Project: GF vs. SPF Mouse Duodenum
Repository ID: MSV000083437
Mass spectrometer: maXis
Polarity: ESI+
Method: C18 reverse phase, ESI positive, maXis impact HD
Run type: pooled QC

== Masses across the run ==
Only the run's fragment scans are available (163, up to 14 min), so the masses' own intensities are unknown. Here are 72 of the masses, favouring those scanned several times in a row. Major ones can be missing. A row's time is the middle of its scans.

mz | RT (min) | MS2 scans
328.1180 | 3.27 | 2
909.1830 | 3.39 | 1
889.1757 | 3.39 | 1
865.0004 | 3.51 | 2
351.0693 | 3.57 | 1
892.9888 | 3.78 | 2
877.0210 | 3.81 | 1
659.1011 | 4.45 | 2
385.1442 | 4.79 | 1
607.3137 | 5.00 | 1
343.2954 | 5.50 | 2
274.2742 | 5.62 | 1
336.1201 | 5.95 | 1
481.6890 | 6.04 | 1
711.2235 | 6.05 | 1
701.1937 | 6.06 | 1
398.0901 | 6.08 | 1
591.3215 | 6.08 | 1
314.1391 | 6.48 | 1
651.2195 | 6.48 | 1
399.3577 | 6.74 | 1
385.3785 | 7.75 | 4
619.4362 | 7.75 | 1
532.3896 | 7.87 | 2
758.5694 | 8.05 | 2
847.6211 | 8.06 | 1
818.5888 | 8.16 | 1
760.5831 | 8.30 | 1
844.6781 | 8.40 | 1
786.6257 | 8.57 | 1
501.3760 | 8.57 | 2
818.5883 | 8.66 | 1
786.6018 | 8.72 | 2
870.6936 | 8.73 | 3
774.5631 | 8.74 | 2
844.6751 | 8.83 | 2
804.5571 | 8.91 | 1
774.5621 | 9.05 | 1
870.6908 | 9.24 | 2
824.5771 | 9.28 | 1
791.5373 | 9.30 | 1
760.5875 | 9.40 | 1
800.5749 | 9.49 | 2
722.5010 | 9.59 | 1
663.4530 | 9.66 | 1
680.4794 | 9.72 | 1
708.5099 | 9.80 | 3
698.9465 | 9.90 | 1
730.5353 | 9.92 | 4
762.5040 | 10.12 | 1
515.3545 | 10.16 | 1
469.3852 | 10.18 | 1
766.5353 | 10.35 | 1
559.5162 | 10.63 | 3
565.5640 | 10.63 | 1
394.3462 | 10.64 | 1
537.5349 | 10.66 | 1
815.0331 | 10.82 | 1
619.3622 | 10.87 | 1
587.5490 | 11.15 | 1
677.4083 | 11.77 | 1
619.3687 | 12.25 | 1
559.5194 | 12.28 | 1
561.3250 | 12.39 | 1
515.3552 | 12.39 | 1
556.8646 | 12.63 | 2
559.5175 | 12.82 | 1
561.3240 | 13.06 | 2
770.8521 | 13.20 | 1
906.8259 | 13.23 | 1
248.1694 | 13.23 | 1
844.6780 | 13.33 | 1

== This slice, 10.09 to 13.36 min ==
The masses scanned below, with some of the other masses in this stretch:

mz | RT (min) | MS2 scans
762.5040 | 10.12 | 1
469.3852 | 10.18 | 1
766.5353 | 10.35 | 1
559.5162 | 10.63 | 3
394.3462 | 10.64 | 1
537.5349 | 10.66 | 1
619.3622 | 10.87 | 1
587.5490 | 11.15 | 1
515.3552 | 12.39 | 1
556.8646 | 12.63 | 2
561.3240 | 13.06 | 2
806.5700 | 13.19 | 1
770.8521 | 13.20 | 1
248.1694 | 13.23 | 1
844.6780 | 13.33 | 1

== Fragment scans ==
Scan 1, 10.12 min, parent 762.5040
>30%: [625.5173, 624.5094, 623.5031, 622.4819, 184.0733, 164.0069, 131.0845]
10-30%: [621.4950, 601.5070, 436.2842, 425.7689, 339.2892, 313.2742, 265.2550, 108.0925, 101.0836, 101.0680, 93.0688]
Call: Precursor ion composition C43H73NO8P+; no structure assigned.
Peak assignments:
m/z 184.0733 C5H15NO4P+
m/z 313.2742 C19H37O3+
m/z 339.2892 C21H39O3+
m/z 601.5070 C38H67NO4+•
m/z 623.5031 C41H67O4+
m/z 625.5173 C41H69O4+

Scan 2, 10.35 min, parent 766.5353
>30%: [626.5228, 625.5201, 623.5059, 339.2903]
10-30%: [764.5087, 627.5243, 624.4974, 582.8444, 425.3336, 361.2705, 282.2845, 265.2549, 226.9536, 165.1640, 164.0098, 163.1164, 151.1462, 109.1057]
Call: [M+H]+ of PE 38:5, C43H76NO8P (rule-based lipid annotation). Only the total of carbons and double bonds is known.
Peak assignments:
m/z 164.0098 C4H7NO4P+
m/z 165.1640 C12H21+
m/z 339.2903 C21H39O3+
m/z 623.5059 C41H67O4+
m/z 625.5201 C41H69O4+

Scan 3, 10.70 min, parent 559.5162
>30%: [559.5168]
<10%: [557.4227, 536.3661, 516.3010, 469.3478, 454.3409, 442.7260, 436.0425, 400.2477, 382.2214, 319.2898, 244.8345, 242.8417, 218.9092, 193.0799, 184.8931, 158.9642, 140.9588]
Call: Best ion formula, uncertain: C34H68N2NaO2+. Another ion of the same compound would help confirm this.

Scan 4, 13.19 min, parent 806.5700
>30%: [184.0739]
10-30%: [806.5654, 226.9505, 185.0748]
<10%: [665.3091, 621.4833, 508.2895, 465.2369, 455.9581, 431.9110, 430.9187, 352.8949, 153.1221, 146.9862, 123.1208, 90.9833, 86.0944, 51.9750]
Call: Likely the lipid PC 38:6 (C46H80NO8P, [M+H]+). Estimated probability 0.74.
Peak assignments:
m/z 184.0739 C5H15NO4P+
m/z 621.4833 C34H70O7P+
m/z 806.5654 precursor

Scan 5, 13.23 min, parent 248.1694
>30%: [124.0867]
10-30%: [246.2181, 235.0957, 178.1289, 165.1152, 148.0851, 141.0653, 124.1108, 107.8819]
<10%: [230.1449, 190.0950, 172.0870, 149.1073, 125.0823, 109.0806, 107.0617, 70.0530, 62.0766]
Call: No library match. No confident formula.

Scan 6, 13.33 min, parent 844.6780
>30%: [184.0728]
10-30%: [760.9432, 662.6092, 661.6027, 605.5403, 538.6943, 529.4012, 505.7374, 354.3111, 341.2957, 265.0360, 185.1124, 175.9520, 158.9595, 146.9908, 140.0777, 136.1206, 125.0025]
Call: PC 40:1, C48H94NO8P, [M+H]+; phosphatidylcholine by its class-specific fragments.
Peak assignments:
m/z 184.0728 C5H15NO4P+
m/z 529.4012 C30H58O5P+
m/z 662.6092 C42H80NO4+

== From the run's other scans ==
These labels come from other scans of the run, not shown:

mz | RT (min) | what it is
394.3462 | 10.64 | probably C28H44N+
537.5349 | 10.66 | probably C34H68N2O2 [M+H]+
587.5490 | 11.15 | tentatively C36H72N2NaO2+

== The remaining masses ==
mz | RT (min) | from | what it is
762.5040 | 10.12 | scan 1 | C43H73NO8P+
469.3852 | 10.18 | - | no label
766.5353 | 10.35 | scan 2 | PE 38:5, C43H76NO8P [M+H]+
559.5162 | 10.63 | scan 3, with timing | probably [M+Na]+ of the molecule that gives 537.5349 (C34H68N2O2)
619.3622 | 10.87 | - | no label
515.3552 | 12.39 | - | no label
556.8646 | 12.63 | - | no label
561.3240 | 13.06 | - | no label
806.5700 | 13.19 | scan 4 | likely PC 38:6, C46H80NO8P [M+H]+
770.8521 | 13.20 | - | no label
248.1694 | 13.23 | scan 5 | no label
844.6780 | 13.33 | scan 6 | PC 40:1, C48H94NO8P [M+H]+

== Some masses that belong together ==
- At 10.66 min, 2 masses probably come from one molecule, C34H68N2O2: 537.5349 [M+H]+ and 559.5162 [M+Na]+.